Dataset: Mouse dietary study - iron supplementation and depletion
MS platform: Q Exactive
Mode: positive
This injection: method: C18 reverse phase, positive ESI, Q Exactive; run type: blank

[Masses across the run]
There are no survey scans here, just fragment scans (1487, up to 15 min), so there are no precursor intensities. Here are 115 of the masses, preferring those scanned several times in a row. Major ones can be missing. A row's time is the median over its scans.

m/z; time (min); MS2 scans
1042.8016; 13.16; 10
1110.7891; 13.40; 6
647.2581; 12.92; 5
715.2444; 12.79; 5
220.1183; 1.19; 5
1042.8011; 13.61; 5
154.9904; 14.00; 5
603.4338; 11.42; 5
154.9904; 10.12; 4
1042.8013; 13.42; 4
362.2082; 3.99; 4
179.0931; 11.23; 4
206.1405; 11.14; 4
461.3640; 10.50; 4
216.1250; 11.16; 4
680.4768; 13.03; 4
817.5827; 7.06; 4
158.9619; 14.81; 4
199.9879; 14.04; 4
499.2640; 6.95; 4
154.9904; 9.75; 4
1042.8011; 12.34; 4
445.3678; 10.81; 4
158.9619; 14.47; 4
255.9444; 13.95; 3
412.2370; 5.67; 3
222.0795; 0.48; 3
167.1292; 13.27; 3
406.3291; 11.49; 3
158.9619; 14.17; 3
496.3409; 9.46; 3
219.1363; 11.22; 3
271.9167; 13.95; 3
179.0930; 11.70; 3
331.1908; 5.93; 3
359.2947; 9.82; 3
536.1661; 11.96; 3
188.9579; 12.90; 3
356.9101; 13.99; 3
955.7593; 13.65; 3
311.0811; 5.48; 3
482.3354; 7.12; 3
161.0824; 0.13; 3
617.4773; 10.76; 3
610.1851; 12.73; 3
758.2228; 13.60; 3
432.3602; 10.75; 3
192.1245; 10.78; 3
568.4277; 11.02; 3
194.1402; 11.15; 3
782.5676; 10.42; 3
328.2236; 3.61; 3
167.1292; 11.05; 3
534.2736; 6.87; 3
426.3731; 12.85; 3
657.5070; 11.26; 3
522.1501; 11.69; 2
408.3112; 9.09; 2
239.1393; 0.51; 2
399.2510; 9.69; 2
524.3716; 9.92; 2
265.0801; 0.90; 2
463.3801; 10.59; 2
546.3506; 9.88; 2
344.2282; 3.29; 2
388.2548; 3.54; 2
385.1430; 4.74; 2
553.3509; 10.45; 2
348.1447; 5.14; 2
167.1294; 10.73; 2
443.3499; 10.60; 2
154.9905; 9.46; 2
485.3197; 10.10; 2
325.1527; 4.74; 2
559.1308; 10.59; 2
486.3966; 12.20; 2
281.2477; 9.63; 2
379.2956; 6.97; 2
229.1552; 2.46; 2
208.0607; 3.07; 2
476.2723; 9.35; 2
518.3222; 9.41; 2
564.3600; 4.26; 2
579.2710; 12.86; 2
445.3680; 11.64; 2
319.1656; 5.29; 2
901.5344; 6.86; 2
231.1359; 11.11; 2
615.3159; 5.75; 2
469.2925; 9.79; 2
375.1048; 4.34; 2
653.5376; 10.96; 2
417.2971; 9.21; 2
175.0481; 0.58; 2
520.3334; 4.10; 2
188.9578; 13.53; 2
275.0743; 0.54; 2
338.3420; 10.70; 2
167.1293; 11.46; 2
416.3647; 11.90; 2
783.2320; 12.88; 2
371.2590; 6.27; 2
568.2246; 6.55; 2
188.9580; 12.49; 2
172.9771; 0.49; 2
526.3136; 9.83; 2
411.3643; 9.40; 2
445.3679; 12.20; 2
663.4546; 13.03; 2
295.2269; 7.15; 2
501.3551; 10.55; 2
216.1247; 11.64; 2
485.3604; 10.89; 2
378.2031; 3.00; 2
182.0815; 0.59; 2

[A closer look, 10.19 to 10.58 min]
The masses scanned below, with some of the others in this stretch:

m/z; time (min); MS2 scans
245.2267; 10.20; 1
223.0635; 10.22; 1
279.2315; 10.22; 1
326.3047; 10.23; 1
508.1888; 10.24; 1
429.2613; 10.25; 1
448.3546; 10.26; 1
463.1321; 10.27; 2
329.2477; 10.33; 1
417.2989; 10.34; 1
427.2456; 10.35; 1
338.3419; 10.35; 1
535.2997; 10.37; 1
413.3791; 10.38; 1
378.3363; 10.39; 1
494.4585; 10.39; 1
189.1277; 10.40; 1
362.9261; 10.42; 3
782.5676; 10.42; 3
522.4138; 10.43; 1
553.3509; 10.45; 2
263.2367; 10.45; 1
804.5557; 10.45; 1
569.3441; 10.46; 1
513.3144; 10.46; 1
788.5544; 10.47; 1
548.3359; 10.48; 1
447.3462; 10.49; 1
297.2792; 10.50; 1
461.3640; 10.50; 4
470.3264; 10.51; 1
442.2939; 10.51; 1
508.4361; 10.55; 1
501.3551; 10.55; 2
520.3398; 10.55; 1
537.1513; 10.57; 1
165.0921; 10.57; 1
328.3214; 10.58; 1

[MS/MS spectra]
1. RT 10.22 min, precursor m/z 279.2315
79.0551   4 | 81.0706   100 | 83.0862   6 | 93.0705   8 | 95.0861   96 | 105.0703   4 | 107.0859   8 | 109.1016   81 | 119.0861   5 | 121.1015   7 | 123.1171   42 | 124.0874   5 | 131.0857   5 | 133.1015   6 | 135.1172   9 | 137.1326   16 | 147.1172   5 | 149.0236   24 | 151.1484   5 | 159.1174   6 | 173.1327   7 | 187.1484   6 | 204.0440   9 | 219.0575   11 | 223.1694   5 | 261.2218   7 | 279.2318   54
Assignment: Likely the lipid FA 18:3 (C18H30O2, [M+H]+).
Peak assignments: 79.0551 C6H7+ | 81.0706 C6H9+ | 83.0862 C6H11+ | 93.0705 C7H9+ | 95.0861 C7H11+ | 105.0703 C8H9+ | 107.0859 C8H11+ | 109.1016 C8H13+ | 119.0861 C9H11+ | 121.1015 C9H13+ | 123.1171 C9H15+ | 131.0857 C10H11+ | 133.1015 C10H13+ | 135.1172 C10H15+ | 137.1326 C10H17+ | 147.1172 C11H15+ | 151.1484 C11H19+ | 223.1694 C14H23O2+ (loss of C4H8) | 261.2218 C18H29O+ (loss of H2O) | 279.2318 C18H31O2+ (precursor)

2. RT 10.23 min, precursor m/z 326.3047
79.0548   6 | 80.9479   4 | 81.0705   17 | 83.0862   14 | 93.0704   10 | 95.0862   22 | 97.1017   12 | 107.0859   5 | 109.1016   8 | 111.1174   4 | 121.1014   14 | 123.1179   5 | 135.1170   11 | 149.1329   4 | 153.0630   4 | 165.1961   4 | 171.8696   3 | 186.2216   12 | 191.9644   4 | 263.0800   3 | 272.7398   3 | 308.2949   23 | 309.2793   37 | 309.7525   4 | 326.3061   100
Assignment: Tentatively the lipid NAE 18:1 (C20H39NO2, [M+H]+).
Peak assignments: 79.0548 C6H7+ | 81.0705 C6H9+ | 83.0862 C6H11+ | 93.0704 C7H9+ | 95.0862 C7H11+ | 97.1017 C7H13+ | 107.0859 C8H11+ | 109.1016 C8H13+ | 111.1174 C8H15+ | 121.1014 C9H13+ | 123.1179 C9H15+ | 135.1170 C10H15+ | 149.1329 C11H17+ | 186.2216 C12H28N+ | 308.2949 C20H38NO+ (loss of H2O) | 309.2793 C20H37O2+ (loss of NH3) | 326.3061 C20H40NO2+ (precursor)

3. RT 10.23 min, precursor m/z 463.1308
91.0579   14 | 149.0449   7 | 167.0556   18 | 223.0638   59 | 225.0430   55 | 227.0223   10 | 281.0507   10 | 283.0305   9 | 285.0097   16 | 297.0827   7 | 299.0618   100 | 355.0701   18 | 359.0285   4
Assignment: Likely siloxane background ion.

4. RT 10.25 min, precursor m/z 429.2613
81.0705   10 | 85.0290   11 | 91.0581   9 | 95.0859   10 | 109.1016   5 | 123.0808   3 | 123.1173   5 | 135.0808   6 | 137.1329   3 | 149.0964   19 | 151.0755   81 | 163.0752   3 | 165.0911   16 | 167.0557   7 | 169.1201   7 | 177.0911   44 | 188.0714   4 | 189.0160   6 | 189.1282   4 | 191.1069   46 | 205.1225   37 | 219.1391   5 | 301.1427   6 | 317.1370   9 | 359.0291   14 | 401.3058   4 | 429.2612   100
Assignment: Tentative composition C24H38NaO5+. The call may need more than this one scan.
Peak assignments: 81.0705 C6H9+ | 85.0290 C4H5O2+ | 95.0859 C7H11+ | 109.1016 C8H13+ | 123.0808 C8H11O+ | 123.1173 C9H15+ | 135.0808 C9H11O+ | 137.1329 C10H17+ | 149.0964 C10H13O+ | 151.0755 C9H11O2+ | 163.0752 C10H11O2+ | 165.0911 C10H13O2+ | 169.1201 C8H18NaO2+ | 177.0911 C11H13O2+ | 189.0160 C8H6NaO4+ | 189.1282 C13H17O+ | 191.1069 C12H15O2+ | 205.1225 C13H17O2+ | 219.1391 C14H19O2+ | 301.1427 C16H22NaO4+ | 317.1370 C16H22NaO5+ | 429.2612 C24H38NaO5+ (precursor)
Chance of each structure for C24H38O5 [M+Na]+: 3-Dehydrocholic acid, CC(CCC(=O)O)C1CCC2C3C(O)CC4CC(=O)CCC4(C)C3CC(O)C12C (0.15) | something else (0.85)

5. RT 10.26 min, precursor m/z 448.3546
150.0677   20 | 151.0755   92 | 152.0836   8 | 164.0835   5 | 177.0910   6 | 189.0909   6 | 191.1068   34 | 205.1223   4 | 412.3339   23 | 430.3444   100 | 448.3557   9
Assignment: Precursor loses H2O to 430.3444, 2 H2O to 412.3339. Formula candidates: C26H46N3O3+ 0.84. If right, neutral C26H45N3O3, [M+H]+. Under C26H46N3O3+: fragment formulas: 430.3444 C26H44N3O2+, 412.3339 C26H42N3O+, 205.1223 C13H17O2+, 191.1068 C12H15O2+, 189.0909 C12H13O2+, 177.0910 C11H13O2+, 151.0755 C9H11O2+. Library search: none.

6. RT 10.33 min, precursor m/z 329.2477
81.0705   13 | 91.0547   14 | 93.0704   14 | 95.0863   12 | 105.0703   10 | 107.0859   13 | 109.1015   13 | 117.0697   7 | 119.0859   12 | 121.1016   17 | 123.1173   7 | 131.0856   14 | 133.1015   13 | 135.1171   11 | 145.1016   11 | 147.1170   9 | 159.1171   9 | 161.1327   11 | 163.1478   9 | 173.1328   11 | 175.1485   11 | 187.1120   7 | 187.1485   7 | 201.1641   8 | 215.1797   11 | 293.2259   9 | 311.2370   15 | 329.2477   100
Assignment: Ion formula C22H33O2+; adduct and structure open.
Peak assignments: 81.0705 C6H9+ | 91.0547 C7H7+ | 93.0704 C7H9+ | 95.0863 C7H11+ | 105.0703 C8H9+ | 107.0859 C8H11+ | 109.1015 C8H13+ | 117.0697 C9H9+ | 119.0859 C9H11+ | 121.1016 C9H13+ | 123.1173 C9H15+ | 131.0856 C10H11+ | 133.1015 C10H13+ | 135.1171 C10H15+ | 145.1016 C11H13+ | 147.1170 C11H15+ | 159.1171 C12H15+ | 161.1327 C12H17+ | 163.1478 C12H19+ | 173.1328 C13H17+ | 175.1485 C13H19+ | 187.1120 C13H15O+ | 187.1485 C14H19+ | 201.1641 C15H21+ | 215.1797 C16H23+ | 311.2370 C22H31O+ (loss of H2O) | 329.2477 C22H33O2+ (precursor)

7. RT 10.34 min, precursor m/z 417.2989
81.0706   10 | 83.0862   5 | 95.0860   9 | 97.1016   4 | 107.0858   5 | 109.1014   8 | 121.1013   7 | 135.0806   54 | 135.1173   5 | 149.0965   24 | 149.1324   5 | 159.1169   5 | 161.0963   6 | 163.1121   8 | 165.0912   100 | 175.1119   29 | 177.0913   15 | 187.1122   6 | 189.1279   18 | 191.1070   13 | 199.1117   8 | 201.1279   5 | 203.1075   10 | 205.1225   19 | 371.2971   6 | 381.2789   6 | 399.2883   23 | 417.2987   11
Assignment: C26H41O4+; most likely C26H40O4 as [M+H]+. No structure assigned.
Peak assignments: 81.0706 C6H9+ | 83.0862 C6H11+ | 95.0860 C7H11+ | 97.1016 C7H13+ | 107.0858 C8H11+ | 109.1014 C8H13+ | 121.1013 C9H13+ | 135.0806 C9H11O+ | 135.1173 C10H15+ | 149.0965 C10H13O+ | 149.1324 C11H17+ | 159.1169 C12H15+ | 161.0963 C11H13O+ | 163.1121 C11H15O+ | 165.0912 C10H13O2+ | 175.1119 C12H15O+ | 177.0913 C11H13O2+ | 187.1122 C13H15O+ | 189.1279 C13H17O+ | 191.1070 C12H15O2+ | 199.1117 C14H15O+ | 201.1279 C14H17O+ | 203.1075 C13H15O2+ | 205.1225 C13H17O2+ | 371.2971 C25H39O2+ (loss of CH2O2) | 381.2789 C26H37O2+ (loss of 2 H2O) | 417.2987 C26H41O4+ (precursor)
Chance of each structure for C26H40O4 [M+H]+: CC(=CCCCCC(C)C(=O)O)CCCC1(C)CCc2c(C)c(O)c(C)c(C)c2O1 (0.08) | CC(=CCCC(C)CCCC1(C)CCc2c(C)c(O)c(C)c(C)c2O1)CCC(=O)O (in silico) (0.05) | something else (0.87)

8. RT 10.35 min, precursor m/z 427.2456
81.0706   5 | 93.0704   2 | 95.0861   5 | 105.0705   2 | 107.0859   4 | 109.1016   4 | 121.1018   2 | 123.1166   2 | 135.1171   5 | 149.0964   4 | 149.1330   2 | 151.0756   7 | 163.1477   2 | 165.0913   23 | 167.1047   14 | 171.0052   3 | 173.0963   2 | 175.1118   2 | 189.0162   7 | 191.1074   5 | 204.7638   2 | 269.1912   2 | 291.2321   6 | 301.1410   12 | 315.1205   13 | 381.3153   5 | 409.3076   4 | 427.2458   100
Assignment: C24H36NaO5+; most likely C24H36O5 as [M+Na]+. No structure assigned. Class: Benzene and substituted derivatives. This scan alone may not settle the call.
Peak assignments: 81.0706 C6H9+ | 93.0704 C7H9+ | 95.0861 C7H11+ | 105.0705 C8H9+ | 107.0859 C8H11+ | 109.1016 C8H13+ | 121.1018 C9H13+ | 123.1166 C9H15+ | 135.1171 C10H15+ | 149.0964 C10H13O+ | 149.1330 C11H17+ | 151.0756 C9H11O2+ | 163.1477 C12H19+ | 165.0913 C10H13O2+ | 167.1047 C8H16NaO2+ | 173.0963 C12H13O+ | 175.1118 C12H15O+ | 189.0162 C8H6NaO4+ | 191.1074 C12H15O2+ | 269.1912 C19H25O+ | 291.2321 C19H31O2+ | 301.1410 C16H22NaO4+ | 315.1205 C16H20NaO5+ | 427.2458 C24H36NaO5+ (precursor)
Chance of each structure for C24H36O5 [M+Na]+: 2-O-octanoyl 1-O-octyl benzene-1,2-dicarboxylate, CCCCCCCCOC(=O)c1ccccc1C(=O)OC(=O)CCCCCCC (0.08) | CCCCC(CC)COC(=O)c1ccccc1C(=O)OCC(CC)CCC(C)=O (in silico) (0.04) | something else (0.88)

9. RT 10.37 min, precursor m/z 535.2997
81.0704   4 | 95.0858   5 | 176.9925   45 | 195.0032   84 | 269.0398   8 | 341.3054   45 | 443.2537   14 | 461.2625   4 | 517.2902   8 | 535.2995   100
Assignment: Lipid LPG 18:0 (C24H49O9P, [M+Na]+); chains and positions are not fixed.
Peak assignments: 81.0704 C6H9+ | 95.0858 C7H11+ | 176.9925 C3H7NaO5P+ | 195.0032 C3H9NaO6P+ | 341.3054 C21H41O3+ | 443.2537 C21H41NaO6P+ (loss of C3H8O3) | 517.2902 C24H47NaO8P+ (loss of H2O) | 535.2995 C24H49NaO9P+ (precursor)

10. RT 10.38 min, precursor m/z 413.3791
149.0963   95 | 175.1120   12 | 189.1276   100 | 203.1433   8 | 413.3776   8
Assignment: Tentatively alpha-Tocopherol, Cc1c(C)c2c(c(C)c1O)CCC(C)(CCCC(C)CCCC(C)CCCC(C)C)O2 or a related isomer (C29H50O2, [M+H-H2O]+).
Peak assignments: 149.0963 C10H13O+ | 175.1120 C12H15O+ | 189.1276 C13H17O+ | 203.1433 C14H19O+ | 413.3776 C29H49O+ (precursor)

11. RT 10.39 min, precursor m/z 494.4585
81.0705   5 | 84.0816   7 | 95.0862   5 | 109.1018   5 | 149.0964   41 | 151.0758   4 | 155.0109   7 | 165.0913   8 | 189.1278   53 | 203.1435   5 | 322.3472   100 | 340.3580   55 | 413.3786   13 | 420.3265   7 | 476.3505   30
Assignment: Formula candidates: C31H60NO3+ 0.61. Under C31H60NO3+: fragments: 413.3786 C29H49O+, 340.3580 C22H46NO+, 322.3472 C22H44N+, 203.1435 C14H19O+, 189.1278 C13H17O+, 165.0913 C10H13O2+, 151.0758 C9H11O2+, 149.0964 C10H13O+, 109.1018 C8H13+, 95.0862 C7H11+, 84.0816 C5H10N+, 81.0705 C6H9+. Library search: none.

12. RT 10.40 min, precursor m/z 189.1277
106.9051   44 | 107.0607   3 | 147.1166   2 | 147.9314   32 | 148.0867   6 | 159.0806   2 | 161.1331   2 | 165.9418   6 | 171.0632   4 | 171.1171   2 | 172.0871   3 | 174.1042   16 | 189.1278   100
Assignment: Tentative composition C13H17O+. The call may need more than this one scan.

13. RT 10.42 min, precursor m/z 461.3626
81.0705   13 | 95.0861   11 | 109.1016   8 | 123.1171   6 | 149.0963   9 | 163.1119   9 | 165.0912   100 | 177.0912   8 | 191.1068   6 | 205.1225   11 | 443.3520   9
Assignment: Ion formula C29H49O4+; adduct and structure open. Class: Prenol lipids.
Peak assignments: 81.0705 C6H9+ | 95.0861 C7H11+ | 109.1016 C8H13+ | 123.1171 C9H15+ | 149.0963 C10H13O+ | 163.1119 C11H15O+ | 165.0912 C10H13O2+ | 177.0912 C11H13O2+ | 191.1068 C12H15O2+ | 205.1225 C13H17O2+ | 443.3520 C29H47O3+ (loss of H2O)

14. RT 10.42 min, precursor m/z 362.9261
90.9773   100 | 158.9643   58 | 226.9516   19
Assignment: Likely salt cluster ion.

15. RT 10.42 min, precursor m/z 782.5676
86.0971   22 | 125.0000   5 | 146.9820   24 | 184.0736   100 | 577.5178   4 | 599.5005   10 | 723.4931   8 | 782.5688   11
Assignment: Tentative composition C42H82NNaO8P+.
Peak assignments: 86.0971 C5H12N+ | 146.9820 C2H5NaO4P+ | 577.5178 C35H70NaO4+ | 599.5005 C37H68NaO4+ | 723.4931 C39H73NaO8P+ (loss of C3H9N) | 782.5688 C42H82NNaO8P+ (precursor)

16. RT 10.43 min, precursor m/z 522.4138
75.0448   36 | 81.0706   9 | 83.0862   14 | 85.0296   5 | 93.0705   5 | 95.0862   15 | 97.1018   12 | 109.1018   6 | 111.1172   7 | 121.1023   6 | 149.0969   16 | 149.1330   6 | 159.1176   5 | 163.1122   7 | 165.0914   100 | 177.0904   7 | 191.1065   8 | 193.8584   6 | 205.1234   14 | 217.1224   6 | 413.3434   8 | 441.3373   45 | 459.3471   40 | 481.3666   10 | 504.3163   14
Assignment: C31H56NO5+; most likely C31H52O5 as [M+NH4]+. No structure assigned.
Peak assignments: 75.0448 C3H7O2+ | 81.0706 C6H9+ | 83.0862 C6H11+ | 85.0296 C4H5O2+ | 93.0705 C7H9+ | 95.0862 C7H11+ | 97.1018 C7H13+ | 109.1018 C8H13+ | 111.1172 C8H15+ | 121.1023 C9H13+ | 149.0969 C10H13O+ | 149.1330 C11H17+ | 159.1176 C12H15+ | 163.1122 C11H15O+ | 165.0914 C10H13O2+ | 191.1065 C12H15O2+ | 205.1234 C13H17O2+ | 217.1224 C14H17O2+ | 413.3434 C28H45O2+ | 441.3373 C29H45O3+ | 459.3471 C29H47O4+

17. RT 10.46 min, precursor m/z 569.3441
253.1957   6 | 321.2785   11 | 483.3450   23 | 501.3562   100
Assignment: Precursor loses C3H2O3 to 483.3450. Formula candidates: C29H49N2O9+ 0.51; C32H50NaO7+ 0.29. Under C29H49N2O9+: peaks explained: 483.3450 C26H47N2O6+, 321.2785 C21H37O2+, 253.1957 C19H25+. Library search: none.

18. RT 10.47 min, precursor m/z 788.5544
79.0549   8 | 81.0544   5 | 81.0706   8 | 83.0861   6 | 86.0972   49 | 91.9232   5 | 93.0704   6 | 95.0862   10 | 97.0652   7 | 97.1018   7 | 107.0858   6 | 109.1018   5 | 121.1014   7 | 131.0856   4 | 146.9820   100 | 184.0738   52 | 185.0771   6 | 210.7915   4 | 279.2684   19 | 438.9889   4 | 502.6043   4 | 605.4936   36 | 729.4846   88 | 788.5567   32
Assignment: Likely the lipid PC O-36:5 (C44H80NO7P, [M+Na]+).
Peak assignments: 79.0549 C6H7+ | 81.0706 C6H9+ | 83.0861 C6H11+ | 86.0972 C5H12N+ | 93.0704 C7H9+ | 95.0862 C7H11+ | 97.0652 C6H9O+ | 97.1018 C7H13+ | 107.0858 C8H11+ | 109.1018 C8H13+ | 121.1014 C9H13+ | 131.0856 C10H11+ | 146.9820 C2H5NaO4P+ | 279.2684 C19H35O+ | 729.4846 C41H71NaO7P+ (loss of C3H9N) | 788.5567 C44H80NNaO7P+ (precursor)

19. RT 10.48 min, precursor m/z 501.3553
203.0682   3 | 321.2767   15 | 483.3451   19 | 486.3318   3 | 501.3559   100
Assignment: C29H50NaO5+; most likely C29H50O5 as [M+Na]+. No structure assigned. Class: Prenol lipids.
Peak assignments: 203.0682 C10H12NaO3+ | 321.2767 C19H38NaO2+ | 483.3451 C29H48NaO4+ (loss of H2O) | 486.3318 C28H47NaO5+• | 501.3559 C29H50NaO5+ (precursor)

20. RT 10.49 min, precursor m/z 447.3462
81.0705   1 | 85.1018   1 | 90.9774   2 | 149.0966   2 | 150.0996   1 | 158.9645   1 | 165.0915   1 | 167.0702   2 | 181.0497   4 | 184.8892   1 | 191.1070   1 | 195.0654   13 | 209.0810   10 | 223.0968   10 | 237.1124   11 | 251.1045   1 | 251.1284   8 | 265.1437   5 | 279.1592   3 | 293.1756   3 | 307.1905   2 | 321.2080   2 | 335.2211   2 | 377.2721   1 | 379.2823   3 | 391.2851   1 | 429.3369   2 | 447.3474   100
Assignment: Tentative composition C28H47O4+.
Peak assignments: 81.0705 C6H9+ | 85.1018 C6H13+ | 149.0966 C10H13O+ | 165.0915 C10H13O2+ | 167.0702 C9H11O3+ | 181.0497 C9H9O4+ | 191.1070 C12H15O2+ | 195.0654 C10H11O4+ | 209.0810 C11H13O4+ | 223.0968 C12H15O4+ | 237.1124 C13H17O4+ | 251.1284 C14H19O4+ | 265.1437 C15H21O4+ | 279.1592 C16H23O4+ | 293.1756 C17H25O4+ | 307.1905 C18H27O4+ | 321.2080 C19H29O4+ | 391.2851 C24H39O4+ (loss of C4H8) | 429.3369 C28H45O3+ (loss of H2O) | 447.3474 C28H47O4+ (precursor)

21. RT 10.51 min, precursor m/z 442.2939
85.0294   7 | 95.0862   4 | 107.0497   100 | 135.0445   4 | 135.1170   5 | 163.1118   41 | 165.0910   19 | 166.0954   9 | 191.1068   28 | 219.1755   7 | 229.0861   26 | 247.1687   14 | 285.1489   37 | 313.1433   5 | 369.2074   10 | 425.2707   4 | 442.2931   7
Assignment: C27H40NO4+; most likely C27H36O4 as [M+NH4]+. No structure assigned.
Peak assignments: 85.0294 C4H5O2+ | 95.0862 C7H11+ | 107.0497 C7H7O+ | 135.0445 C8H7O2+ | 135.1170 C10H15+ | 163.1118 C11H15O+ | 165.0910 C10H13O2+ | 191.1068 C12H15O2+ | 219.1755 C15H23O+ | 229.0861 C14H13O3+ | 285.1489 C18H21O3+ | 313.1433 C19H21O4+ | 369.2074 C23H29O4+ (loss of C4H11N) | 425.2707 C27H37O4+ (loss of NH3) | 442.2931 C27H40NO4+ (precursor)

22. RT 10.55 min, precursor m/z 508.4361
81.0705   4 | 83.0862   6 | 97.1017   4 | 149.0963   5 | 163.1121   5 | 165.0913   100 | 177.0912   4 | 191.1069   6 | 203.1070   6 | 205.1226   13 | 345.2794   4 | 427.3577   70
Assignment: Ion formula C31H58NO4+; adduct and structure open. Class: Prenol lipids.
Peak assignments: 81.0705 C6H9+ | 83.0862 C6H11+ | 97.1017 C7H13+ | 149.0963 C10H13O+ | 163.1121 C11H15O+ | 165.0913 C10H13O2+ | 177.0912 C11H13O2+ | 191.1069 C12H15O2+ | 203.1070 C13H15O2+ | 205.1226 C13H17O2+ | 427.3577 C29H47O2+

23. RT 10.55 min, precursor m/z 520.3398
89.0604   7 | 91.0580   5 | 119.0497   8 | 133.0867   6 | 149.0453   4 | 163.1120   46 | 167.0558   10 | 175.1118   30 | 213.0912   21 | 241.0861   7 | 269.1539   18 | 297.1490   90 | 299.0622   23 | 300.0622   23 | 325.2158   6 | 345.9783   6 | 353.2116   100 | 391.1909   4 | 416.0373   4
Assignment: C33H46NO4+; most likely C33H42O4 as [M+NH4]+. No structure assigned.
Peak assignments: 119.0497 C8H7O+ | 163.1120 C11H15O+ | 175.1118 C12H15O+ | 213.0912 C14H13O2+ | 241.0861 C15H13O3+ | 269.1539 C18H21O2+ | 297.1490 C19H21O3+ | 353.2116 C23H29O3+ | 391.1909 C25H27O4+

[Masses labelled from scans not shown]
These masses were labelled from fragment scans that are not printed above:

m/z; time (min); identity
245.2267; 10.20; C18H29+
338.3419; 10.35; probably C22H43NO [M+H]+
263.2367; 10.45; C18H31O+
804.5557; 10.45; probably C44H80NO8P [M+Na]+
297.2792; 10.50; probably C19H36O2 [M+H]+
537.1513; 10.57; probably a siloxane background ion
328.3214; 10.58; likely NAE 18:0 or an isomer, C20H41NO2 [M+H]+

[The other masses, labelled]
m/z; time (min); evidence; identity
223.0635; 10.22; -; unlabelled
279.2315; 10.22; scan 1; likely FA 18:3, C18H30O2 [M+H]+
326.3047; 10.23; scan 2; tentatively NAE 18:1, C20H39NO2 [M+H]+
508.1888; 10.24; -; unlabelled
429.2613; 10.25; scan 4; tentatively C24H38NaO5+
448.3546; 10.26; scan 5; unlabelled
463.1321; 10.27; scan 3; probably a siloxane background ion
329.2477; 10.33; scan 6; C22H33O2+
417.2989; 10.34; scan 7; probably C26H40O4 [M+H]+
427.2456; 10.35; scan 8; probably C24H36O5 [M+Na]+
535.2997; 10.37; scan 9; LPG 18:0, C24H49O9P [M+Na]+
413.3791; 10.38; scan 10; tentatively alpha-Tocopherol or an isomer, C29H50O2 [M+H-H2O]+
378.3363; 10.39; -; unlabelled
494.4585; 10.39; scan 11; unlabelled
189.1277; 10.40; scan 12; tentatively C13H17O+
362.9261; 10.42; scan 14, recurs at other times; probably a salt cluster ion (perhaps background, or a peak's tail)
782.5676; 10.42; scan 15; tentatively C42H82NNaO8P+
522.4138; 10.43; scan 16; probably C31H52O5 [M+NH4]+
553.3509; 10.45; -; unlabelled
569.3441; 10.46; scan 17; unlabelled
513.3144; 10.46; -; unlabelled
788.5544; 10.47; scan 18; likely PC O-36:5, C44H80NO7P [M+Na]+
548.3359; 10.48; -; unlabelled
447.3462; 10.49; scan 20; tentatively C28H47O4+
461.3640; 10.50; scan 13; C29H49O4+
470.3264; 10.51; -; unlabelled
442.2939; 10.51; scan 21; probably C27H36O4 [M+NH4]+
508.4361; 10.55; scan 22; C31H58NO4+
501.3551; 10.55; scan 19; probably C29H50O5 [M+Na]+
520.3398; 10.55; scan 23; probably C33H42O4 [M+NH4]+
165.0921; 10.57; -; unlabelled